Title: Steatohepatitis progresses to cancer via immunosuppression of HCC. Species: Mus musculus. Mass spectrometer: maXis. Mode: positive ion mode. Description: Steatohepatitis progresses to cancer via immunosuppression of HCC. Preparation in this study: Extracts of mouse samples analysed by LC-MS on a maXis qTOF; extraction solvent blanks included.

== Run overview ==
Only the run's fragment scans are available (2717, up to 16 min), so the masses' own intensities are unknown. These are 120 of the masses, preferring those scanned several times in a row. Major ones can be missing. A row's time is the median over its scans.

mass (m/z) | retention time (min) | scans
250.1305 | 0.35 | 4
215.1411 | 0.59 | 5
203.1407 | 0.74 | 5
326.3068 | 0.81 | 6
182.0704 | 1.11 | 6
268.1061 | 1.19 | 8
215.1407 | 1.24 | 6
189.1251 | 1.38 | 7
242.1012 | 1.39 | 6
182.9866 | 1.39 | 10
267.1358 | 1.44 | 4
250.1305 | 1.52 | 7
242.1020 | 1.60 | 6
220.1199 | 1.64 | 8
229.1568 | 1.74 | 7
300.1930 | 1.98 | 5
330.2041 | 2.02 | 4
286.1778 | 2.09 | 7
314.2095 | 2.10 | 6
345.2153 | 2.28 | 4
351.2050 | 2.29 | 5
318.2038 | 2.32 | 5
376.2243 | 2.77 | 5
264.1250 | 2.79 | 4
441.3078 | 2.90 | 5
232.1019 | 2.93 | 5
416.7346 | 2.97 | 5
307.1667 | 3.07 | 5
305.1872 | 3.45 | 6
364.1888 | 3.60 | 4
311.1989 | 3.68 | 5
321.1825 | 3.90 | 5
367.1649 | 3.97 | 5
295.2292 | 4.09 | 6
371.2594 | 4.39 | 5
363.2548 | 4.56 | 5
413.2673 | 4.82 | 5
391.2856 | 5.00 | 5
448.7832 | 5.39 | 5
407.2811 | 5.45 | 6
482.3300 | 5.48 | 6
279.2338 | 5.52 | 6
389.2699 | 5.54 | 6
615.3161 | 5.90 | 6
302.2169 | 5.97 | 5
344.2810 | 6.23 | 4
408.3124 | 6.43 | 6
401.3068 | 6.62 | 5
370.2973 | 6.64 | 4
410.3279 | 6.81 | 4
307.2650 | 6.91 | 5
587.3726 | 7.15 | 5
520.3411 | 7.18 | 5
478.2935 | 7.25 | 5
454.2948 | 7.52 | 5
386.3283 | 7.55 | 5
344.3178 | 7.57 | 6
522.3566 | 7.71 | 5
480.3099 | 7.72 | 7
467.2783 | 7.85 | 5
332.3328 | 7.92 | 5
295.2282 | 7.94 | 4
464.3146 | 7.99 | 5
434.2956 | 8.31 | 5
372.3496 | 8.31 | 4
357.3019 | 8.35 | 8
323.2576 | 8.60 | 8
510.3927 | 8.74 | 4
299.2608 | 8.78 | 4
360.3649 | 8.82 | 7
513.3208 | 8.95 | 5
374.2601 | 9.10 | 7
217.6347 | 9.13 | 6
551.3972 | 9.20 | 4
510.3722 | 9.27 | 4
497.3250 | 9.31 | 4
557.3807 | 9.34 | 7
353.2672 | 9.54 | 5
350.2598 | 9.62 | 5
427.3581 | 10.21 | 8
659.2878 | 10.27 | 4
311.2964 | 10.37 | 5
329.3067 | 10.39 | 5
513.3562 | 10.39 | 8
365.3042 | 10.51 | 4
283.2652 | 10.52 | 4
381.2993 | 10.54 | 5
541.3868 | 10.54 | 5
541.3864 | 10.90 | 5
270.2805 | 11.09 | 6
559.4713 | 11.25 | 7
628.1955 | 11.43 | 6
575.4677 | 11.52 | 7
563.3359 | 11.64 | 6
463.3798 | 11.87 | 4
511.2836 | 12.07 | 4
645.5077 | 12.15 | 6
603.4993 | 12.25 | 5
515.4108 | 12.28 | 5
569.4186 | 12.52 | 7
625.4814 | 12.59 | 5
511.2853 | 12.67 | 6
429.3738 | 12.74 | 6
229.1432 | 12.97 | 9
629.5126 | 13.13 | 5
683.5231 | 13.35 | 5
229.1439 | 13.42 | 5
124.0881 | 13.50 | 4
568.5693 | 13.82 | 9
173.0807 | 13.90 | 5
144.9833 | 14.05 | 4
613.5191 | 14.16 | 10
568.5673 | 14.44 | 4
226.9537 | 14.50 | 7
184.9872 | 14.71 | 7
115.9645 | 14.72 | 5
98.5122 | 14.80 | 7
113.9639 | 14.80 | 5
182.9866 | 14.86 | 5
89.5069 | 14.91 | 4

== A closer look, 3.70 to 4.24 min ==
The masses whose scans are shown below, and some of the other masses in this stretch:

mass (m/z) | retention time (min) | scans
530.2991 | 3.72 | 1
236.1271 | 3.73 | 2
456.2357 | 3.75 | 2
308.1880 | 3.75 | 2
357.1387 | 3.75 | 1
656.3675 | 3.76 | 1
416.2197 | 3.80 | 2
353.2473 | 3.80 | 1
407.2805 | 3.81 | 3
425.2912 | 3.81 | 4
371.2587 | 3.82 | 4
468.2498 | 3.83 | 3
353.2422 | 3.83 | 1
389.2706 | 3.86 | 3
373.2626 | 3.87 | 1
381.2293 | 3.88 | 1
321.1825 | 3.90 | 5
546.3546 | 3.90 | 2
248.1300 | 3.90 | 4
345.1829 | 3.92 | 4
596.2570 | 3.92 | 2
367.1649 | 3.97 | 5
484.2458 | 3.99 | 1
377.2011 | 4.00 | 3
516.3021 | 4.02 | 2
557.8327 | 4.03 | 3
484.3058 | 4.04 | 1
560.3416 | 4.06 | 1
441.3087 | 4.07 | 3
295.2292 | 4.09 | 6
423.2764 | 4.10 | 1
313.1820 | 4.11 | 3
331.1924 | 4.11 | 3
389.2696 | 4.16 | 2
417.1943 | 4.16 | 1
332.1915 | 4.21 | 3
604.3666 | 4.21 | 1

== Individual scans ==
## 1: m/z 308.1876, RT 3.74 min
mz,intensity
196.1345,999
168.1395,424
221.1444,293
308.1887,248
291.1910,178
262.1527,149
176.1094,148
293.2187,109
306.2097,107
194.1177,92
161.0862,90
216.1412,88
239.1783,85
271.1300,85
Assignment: Ion C17H26NO4+, likely [M+H]+ of C17H25NO4; structure open.
Assigned peaks:
168.1395 C10H18NO+
176.1094 C11H14NO+
194.1177 C11H16NO2+
196.1345 C11H18NO2+
216.1412 C14H18NO+
308.1887 C17H26NO4+ (precursor)

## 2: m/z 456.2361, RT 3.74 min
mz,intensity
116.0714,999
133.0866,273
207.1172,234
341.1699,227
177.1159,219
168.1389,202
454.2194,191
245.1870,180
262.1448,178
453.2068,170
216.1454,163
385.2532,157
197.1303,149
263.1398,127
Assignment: By mass alone: 116.0714 C5H10NO2+. Formula: undetermined. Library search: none.

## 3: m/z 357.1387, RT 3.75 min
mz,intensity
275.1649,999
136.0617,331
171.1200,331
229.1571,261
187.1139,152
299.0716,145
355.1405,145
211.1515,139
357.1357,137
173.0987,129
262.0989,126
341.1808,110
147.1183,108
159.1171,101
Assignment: By mass alone: 147.1183 C11H15+. Formula: undetermined. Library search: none.

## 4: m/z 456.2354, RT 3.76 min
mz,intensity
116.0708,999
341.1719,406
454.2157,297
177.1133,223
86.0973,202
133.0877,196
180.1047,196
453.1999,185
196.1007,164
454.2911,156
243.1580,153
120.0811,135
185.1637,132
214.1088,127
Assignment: By mass alone: 116.0708 C5H10NO2+, 86.0973 C5H12N+. Formula: undetermined. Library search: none.

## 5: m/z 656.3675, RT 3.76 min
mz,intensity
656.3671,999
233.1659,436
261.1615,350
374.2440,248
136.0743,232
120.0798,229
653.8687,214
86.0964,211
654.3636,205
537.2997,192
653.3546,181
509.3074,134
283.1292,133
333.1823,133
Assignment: Tentative composition C34H50N5O8+.
Assigned peaks:
86.0964 C5H12N+
233.1659 C14H21N2O+
261.1615 C15H21N2O2+
283.1292 C13H19N2O5+
333.1823 C18H25N2O4+
656.3671 C34H50N5O8+ (precursor)

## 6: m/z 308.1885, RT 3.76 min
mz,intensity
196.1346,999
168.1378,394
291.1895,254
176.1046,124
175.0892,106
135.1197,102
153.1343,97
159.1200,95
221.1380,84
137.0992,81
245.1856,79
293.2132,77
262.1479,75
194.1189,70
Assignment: Tentative composition C17H26NO4+. A better scan would help confirm this.
Assigned peaks:
168.1378 C10H18NO+
194.1189 C11H16NO2+
196.1346 C11H18NO2+

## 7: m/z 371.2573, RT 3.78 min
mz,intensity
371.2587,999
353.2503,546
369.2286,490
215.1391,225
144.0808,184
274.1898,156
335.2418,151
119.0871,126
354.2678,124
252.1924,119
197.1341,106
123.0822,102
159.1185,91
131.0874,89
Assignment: By mass alone: 159.1185 C12H15+, 131.0874 C10H11+, 123.0822 C8H11O+, 119.0871 C9H11+. Formula: undetermined. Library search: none.

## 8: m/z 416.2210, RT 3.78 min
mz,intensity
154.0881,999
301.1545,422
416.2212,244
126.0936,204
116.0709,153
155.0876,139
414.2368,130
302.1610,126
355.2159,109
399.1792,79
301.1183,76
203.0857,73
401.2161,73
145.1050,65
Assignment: Ion C22H30N3O5+, likely [M+H]+ of C22H29N3O5; structure open. A better scan would help confirm this.
Assigned peaks:
116.0709 C5H10NO2+
154.0881 C8H12NO2+
155.0876 C12H11+
203.0857 C16H11+
301.1183 C16H17N2O4+
301.1545 C17H21N2O3+
416.2212 C22H30N3O5+ (precursor)

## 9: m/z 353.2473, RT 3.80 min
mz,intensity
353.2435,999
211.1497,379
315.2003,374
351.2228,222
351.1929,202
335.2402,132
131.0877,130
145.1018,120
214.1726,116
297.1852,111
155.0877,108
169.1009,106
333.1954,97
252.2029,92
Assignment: Losses from the precursor: C4H8 to 297.1852. By mass alone: 145.1018 C11H13+. Formula: undetermined. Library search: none.

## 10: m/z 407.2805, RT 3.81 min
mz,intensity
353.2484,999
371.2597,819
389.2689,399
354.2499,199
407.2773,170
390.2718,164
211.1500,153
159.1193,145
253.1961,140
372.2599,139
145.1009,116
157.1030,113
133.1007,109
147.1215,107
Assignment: [M+H]+ of C24H38O5; a weak lead is 3-Dehydrocholic acid, CC(CCC(=O)O)C1CCC2C3C(O)CC4CC(=O)CCC4(C)C3CC(O)C12C or something close to it. Likely class: Steroids and steroid derivatives.
Possible structures for C24H38O5 [M+H]+ (probability):
3-Dehydrocholic acid, CC(CCC(=O)O)C1CCC2C3C(O)CC4CC(=O)CCC4(C)C3CC(O)C12C, p=24%
not listed, p=76%
Assigned peaks:
133.1007 C10H13+
145.1009 C11H13+
157.1030 C12H13+
211.1500 C16H19+
353.2484 C24H33O2+
371.2597 C24H35O3+
389.2689 C24H37O4+
407.2773 C24H39O5+ (precursor)

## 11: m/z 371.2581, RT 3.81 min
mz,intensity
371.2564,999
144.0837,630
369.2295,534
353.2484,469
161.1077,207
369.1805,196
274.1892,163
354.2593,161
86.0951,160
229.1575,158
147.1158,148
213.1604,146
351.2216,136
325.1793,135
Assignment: Appears at about the same time as scan 10, and together they fit one molecule, C24H38O5, as [M+H]+ there and [M+H-2H2O]+ here. Going by this scan only: Losses from the precursor: H2O to 353.2484. Formula: undetermined. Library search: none.

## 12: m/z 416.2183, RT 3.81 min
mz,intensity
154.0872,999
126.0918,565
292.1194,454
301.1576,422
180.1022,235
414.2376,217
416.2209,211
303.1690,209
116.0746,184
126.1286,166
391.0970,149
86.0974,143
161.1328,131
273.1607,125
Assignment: Ion C22H30N3O5+, likely [M+H]+ of C22H29N3O5; structure open. A better scan would help confirm this.
Assigned peaks:
86.0974 C5H12N+
126.0918 C7H12NO+
126.1286 C8H16N+
154.0872 C8H12NO2+
161.1328 C12H17+
180.1022 C10H14NO2+
273.1607 C16H21N2O2+
292.1194 C15H18NO5+
301.1576 C17H21N2O3+
416.2209 C22H30N3O5+ (precursor)

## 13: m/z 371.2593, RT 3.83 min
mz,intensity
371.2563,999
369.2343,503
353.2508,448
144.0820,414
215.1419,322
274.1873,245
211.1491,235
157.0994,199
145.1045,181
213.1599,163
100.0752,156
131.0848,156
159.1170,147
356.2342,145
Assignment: Elutes with scan 10, and together they fit one molecule, C24H38O5, as [M+H]+ there and [M+H-2H2O]+ here. Going by this scan only: Losses from the precursor: H2O to 353.2508. By mass alone: 144.0820 C10H10N+. Formula: undetermined. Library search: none.

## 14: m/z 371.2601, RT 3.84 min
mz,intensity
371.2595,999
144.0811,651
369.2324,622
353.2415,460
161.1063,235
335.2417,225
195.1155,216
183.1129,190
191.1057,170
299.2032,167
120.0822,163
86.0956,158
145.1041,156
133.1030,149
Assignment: Appears at about the same time as scan 10, and the two masses fit one molecule, C24H38O5, as [M+H]+ there and [M+H-2H2O]+ here. Going by this scan only: Losses from the precursor: 2 H2O to 335.2417. By mass alone: 133.1030 C10H13+, 120.0822 C8H10N+, 86.0956 C5H12N+. Formula: undetermined. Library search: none.

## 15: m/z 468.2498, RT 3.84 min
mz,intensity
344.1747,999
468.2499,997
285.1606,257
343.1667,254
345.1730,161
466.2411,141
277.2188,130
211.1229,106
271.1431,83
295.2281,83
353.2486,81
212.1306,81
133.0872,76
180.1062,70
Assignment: Tentative composition C26H34N3O5+. May be an in-source fragment.
Assigned peaks:
211.1229 C14H15N2+
212.1306 C11H18NO3+
277.2188 C18H29O2+
285.1606 C17H21N2O2+
343.1667 C19H23N2O4+
345.1730 C20H25O5+
353.2486 C24H33O2+
468.2499 C26H34N3O5+ (precursor)

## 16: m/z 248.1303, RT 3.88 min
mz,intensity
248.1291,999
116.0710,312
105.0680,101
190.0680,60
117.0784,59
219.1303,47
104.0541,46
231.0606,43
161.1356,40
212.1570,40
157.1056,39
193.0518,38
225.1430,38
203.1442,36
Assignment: The ion is C14H18NO3+. A better scan would help confirm this.

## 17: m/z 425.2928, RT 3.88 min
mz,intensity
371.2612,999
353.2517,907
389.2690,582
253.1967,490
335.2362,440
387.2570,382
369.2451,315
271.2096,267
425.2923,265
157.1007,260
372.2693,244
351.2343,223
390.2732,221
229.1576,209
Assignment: Losses from the precursor: 3 H2O to 371.2612. Tentative formulas, best first: C25H37N4O2+ 0.08. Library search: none.

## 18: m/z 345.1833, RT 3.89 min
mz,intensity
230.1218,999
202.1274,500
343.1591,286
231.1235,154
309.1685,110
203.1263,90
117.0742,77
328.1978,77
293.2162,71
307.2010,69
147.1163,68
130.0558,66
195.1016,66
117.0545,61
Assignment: Tentative composition C19H25N2O4+. A better scan would help confirm this. Some main peaks are unassigned, so the spectrum may be mixed.

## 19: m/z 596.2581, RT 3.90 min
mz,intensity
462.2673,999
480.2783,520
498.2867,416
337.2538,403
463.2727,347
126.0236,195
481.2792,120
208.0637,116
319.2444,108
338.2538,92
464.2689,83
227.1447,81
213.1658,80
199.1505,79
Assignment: [M+H]+ of C26H45NO10S2; a weak lead is 3-Sulfocholyltaurine, CC(CCC(=O)NCCS(=O)(=O)O)C1CCC2C3C(O)CC4CC(OS(=O)(=O)O)CCC4(C)C3CC(O)C12C or something close to it. Likely class: Steroids and steroid derivatives.
Possible structures for C26H45NO10S2 [M+H]+ (probability):
3-Sulfocholyltaurine, CC(CCC(=O)NCCS(=O)(=O)O)C1CCC2C3C(O)CC4CC(OS(=O)(=O)O)CCC4(C)C3CC(O)C12C, p=32%
CC(CCC(=O)NCCS(=O)(=O)O)C1CCC2C3C(OS(=O)(=O)O)CC4CC(O)CCC4(C)C3CC(O)C12C, p=7%
CC(CCC(=O)NCCS(=O)(=O)O)C1CCC2C3C(OS(=O)(=O)O)C(O)C4CC(O)CCC4(C)C3CCC12C, p=3%
not listed, p=58%
Assigned peaks:
126.0236 C2H8NO3S+
199.1505 C15H19+
208.0637 C7H14NO4S+
213.1658 C16H21+
227.1447 C16H19O+
337.2538 C24H33O+

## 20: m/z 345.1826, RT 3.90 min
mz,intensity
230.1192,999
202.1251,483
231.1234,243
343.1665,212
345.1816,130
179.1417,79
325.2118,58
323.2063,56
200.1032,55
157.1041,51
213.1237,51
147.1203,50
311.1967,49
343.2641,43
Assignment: Ion C19H25N2O4+, likely [M+H]+ of C19H24N2O4; structure open.
Assigned peaks:
179.1417 C7H19N2O3+
202.1251 C13H16NO+
213.1237 C10H17N2O3+
230.1192 C14H16NO2+
345.1816 C19H25N2O4+ (precursor)

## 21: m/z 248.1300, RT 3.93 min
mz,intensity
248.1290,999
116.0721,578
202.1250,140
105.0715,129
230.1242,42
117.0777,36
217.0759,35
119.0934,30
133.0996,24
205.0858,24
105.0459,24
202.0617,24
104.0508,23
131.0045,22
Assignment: [M+H]+ of C14H17NO3; best candidate, uncertain: 1-(3-phenylpropanoyl)pyrrolidine-2-carboxylic acid, O=C(O)C1CCCN1C(=O)CCc1ccccc1. Likely class: Carboxylic acids and derivatives.
Possible structures for C14H17NO3 [M+H]+ (probability):
1-(3-phenylpropanoyl)pyrrolidine-2-carboxylic acid, O=C(O)C1CCCN1C(=O)CCc1ccccc1, p=55%
not listed, p=45%
Assigned peaks:
105.0715 C8H9+
116.0721 C5H10NO2+
202.1250 C13H16NO+
205.0858 C12H13O3+
248.1290 C14H18NO3+ (precursor)

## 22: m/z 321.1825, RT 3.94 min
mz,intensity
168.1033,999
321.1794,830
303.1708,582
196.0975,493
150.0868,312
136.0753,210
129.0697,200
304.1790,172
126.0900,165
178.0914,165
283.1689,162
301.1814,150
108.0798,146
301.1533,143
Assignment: Tentative composition C17H25N2O4+.
Assigned peaks:
129.0697 C10H9+
136.0753 C8H10NO+
168.1033 C9H14NO2+
196.0975 C10H14NO3+
283.1689 C14H23N2O4+
303.1708 C17H23N2O3+
321.1794 C17H25N2O4+ (precursor)

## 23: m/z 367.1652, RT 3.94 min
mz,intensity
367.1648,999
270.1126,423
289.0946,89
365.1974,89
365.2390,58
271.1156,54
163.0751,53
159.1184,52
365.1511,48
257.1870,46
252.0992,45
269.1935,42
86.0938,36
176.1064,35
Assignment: Appears at about the same time as scan 20, and together they fit one molecule, C19H24N2O4, as [M+H]+ there and [M+Na]+ here. The ion is then C19H24N2NaO4+.
Assigned peaks:
159.1184 C12H15+
252.0992 C14H15NNaO2+
367.1648 C19H24N2NaO4+ (precursor)

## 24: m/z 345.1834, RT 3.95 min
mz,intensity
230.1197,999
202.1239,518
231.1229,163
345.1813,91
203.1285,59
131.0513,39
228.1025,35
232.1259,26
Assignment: Ion C19H25N2O4+, likely [M+H]+ of C19H24N2O4; structure open.
Possible structures for C19H24N2O4 [M+H]+ (probability):
CC(C)C(NC(=O)C=Cc1ccccc1)C(=O)N1CCCC1C(=O)O, p=16%
O=C(O)C1CCCN1C(=O)C1CCCN1C(=O)CCc1ccccc1 (in silico), p=7%
not listed, p=77%
Assigned peaks:
202.1239 C13H16NO+
230.1197 C14H16NO2+
345.1813 C19H25N2O4+ (precursor)

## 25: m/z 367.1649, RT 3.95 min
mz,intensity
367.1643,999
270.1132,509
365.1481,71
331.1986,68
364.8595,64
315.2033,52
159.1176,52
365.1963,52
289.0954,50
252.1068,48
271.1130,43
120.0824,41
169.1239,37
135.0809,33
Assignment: Elutes with scan 20, and the two masses fit one molecule, C19H24N2O4, as [M+H]+ there and [M+Na]+ here. The ion is then C19H24N2NaO4+.
Assigned peaks:
120.0824 C8H10N+
135.0809 C9H11O+
159.1176 C12H15+
169.1239 C10H17O2+
367.1643 C19H24N2NaO4+ (precursor)

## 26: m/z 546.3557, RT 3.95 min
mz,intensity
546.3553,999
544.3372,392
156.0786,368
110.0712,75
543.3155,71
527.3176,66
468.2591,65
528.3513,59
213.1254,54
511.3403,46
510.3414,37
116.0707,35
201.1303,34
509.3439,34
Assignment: Tentative composition C30H48N3O6+. A better scan would help confirm this.

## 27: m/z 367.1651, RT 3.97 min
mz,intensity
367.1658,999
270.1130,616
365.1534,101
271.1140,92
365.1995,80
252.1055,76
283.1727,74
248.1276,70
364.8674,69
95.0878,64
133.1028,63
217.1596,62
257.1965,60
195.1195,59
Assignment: Appears at about the same time as scan 20, and together they fit one molecule, C19H24N2O4, as [M+H]+ there and [M+Na]+ here. So this ion is probably C19H24N2NaO4+.
Assigned peaks:
133.1028 C10H13+
195.1195 C15H15+
217.1596 C15H21O+
252.1055 C16H14NO2+
283.1727 C19H23O2+
367.1658 C19H24N2NaO4+ (precursor)

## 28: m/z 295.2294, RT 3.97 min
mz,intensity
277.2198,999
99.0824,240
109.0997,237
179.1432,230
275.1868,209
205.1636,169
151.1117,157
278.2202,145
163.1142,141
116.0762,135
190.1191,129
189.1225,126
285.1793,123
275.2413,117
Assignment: Tentative composition C18H31O3+. Some main peaks are unassigned, so the spectrum may be mixed.

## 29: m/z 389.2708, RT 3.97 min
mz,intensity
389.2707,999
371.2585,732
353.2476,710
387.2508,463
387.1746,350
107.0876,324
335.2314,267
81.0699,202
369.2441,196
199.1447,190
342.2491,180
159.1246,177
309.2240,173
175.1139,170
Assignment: Tentative composition C24H37O4+.

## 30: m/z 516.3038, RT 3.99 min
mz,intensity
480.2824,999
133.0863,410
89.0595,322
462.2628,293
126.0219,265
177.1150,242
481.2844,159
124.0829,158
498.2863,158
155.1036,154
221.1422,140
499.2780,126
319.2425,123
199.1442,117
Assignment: Tentative composition C26H46NO7S+. Likely class: Steroids and steroid derivatives.
Assigned peaks:
126.0219 C2H8NO3S+
319.2425 C24H31+
480.2824 C26H42NO5S+
499.2780 C26H43O7S+

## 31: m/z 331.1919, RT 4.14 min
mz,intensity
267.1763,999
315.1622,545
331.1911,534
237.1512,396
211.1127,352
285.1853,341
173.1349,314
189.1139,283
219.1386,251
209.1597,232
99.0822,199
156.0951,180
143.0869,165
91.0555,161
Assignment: The ion is C20H27O4+.
Possible structures for C20H26O4 [M+H]+ (probability):
CC1(C)C2=C(CCC1O)C1(C)CC(c3ccoc3)OC(=O)C1CC2, p=6%
CC1C(=O)CCC2C1(C)CCC1C(=O)OC(c3ccoc3)CC12C, p=4%
not listed, p=90%
Assigned peaks:
91.0555 C7H7+
99.0822 C6H11O+
143.0869 C11H11+
173.1349 C13H17+
189.1139 C9H17O4+
211.1127 C15H15O+
219.1386 C14H19O2+
237.1512 C14H21O3+
267.1763 C19H23O+
285.1853 C19H25O2+
315.1622 C19H23O4+
331.1911 C20H27O4+ (precursor)

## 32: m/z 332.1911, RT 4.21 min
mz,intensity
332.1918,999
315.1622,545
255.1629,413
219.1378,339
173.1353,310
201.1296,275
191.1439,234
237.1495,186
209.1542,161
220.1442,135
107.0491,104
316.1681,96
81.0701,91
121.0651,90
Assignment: The ion is C16H30NO4S+.
Assigned peaks:
81.0701 C6H9+
107.0491 C7H7O+
121.0651 C8H9O+
173.1353 C10H21S+
191.1439 C13H19O+
201.1296 C14H17O+
209.1542 C13H21O2+
219.1378 C14H19O2+
237.1495 C14H21O3+
255.1629 C14H23O4+
315.1622 C16H27O4S+
332.1918 C16H30NO4S+ (precursor)

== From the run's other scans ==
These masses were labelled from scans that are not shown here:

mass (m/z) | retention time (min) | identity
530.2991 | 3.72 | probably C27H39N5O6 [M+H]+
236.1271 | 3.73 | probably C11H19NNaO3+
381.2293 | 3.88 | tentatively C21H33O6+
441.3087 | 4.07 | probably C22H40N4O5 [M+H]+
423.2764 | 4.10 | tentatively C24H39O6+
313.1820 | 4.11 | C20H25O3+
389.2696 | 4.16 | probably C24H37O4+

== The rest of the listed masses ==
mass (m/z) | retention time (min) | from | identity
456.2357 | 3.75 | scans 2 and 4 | unassigned
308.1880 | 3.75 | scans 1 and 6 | probably C17H25NO4 [M+H]+
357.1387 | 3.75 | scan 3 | unassigned
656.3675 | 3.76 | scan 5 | tentatively C34H50N5O8+
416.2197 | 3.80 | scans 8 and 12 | probably C22H29N3O5 [M+H]+
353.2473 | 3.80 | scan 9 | unassigned
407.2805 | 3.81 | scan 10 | tentatively 3-Dehydrocholic acid or an isomer, C24H38O5 [M+H]+
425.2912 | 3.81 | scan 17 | unassigned
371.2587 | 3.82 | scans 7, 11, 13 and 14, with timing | probably [M+H-2H2O]+ of the molecule that gives 407.2805 (tentatively 3-Dehydrocholic acid or an isomer)
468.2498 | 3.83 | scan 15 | tentatively C26H34N3O5+
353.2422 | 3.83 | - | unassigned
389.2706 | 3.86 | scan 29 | tentatively C24H37O4+
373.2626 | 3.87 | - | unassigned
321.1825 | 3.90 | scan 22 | tentatively C17H25N2O4+
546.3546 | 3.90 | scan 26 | tentatively C30H48N3O6+
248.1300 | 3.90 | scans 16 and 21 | tentatively 1-(3-phenylpropanoyl)pyrrolidine-2-carboxylic acid, C14H17NO3 [M+H]+
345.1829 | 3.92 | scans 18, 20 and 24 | probably C19H24N2O4 [M+H]+
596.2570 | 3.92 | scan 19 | tentatively 3-Sulfocholyltaurine or an isomer, C26H45NO10S2 [M+H]+
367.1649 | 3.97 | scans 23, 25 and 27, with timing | probably [M+Na]+ of the molecule that gives 345.1829 (C19H24N2O4)
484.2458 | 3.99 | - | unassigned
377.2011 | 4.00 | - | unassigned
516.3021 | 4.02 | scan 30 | tentatively C26H46NO7S+
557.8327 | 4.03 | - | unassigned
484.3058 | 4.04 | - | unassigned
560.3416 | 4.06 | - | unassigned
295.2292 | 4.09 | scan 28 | tentatively C18H31O3+ (the spectrum may be mixed)
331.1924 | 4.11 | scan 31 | C20H27O4+
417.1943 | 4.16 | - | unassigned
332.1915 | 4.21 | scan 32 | C16H30NO4S+
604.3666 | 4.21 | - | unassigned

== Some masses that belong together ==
- At 3.81 min, 2 masses probably come from one molecule, tentatively 3-Dehydrocholic acid or an isomer (C24H38O5): 407.2805 [M+H]+ and 371.2587 [M+H-2H2O]+.
- At 3.92 min, 2 masses probably come from one molecule, C19H24N2O4: 345.1829 [M+H]+ and 367.1649 [M+Na]+.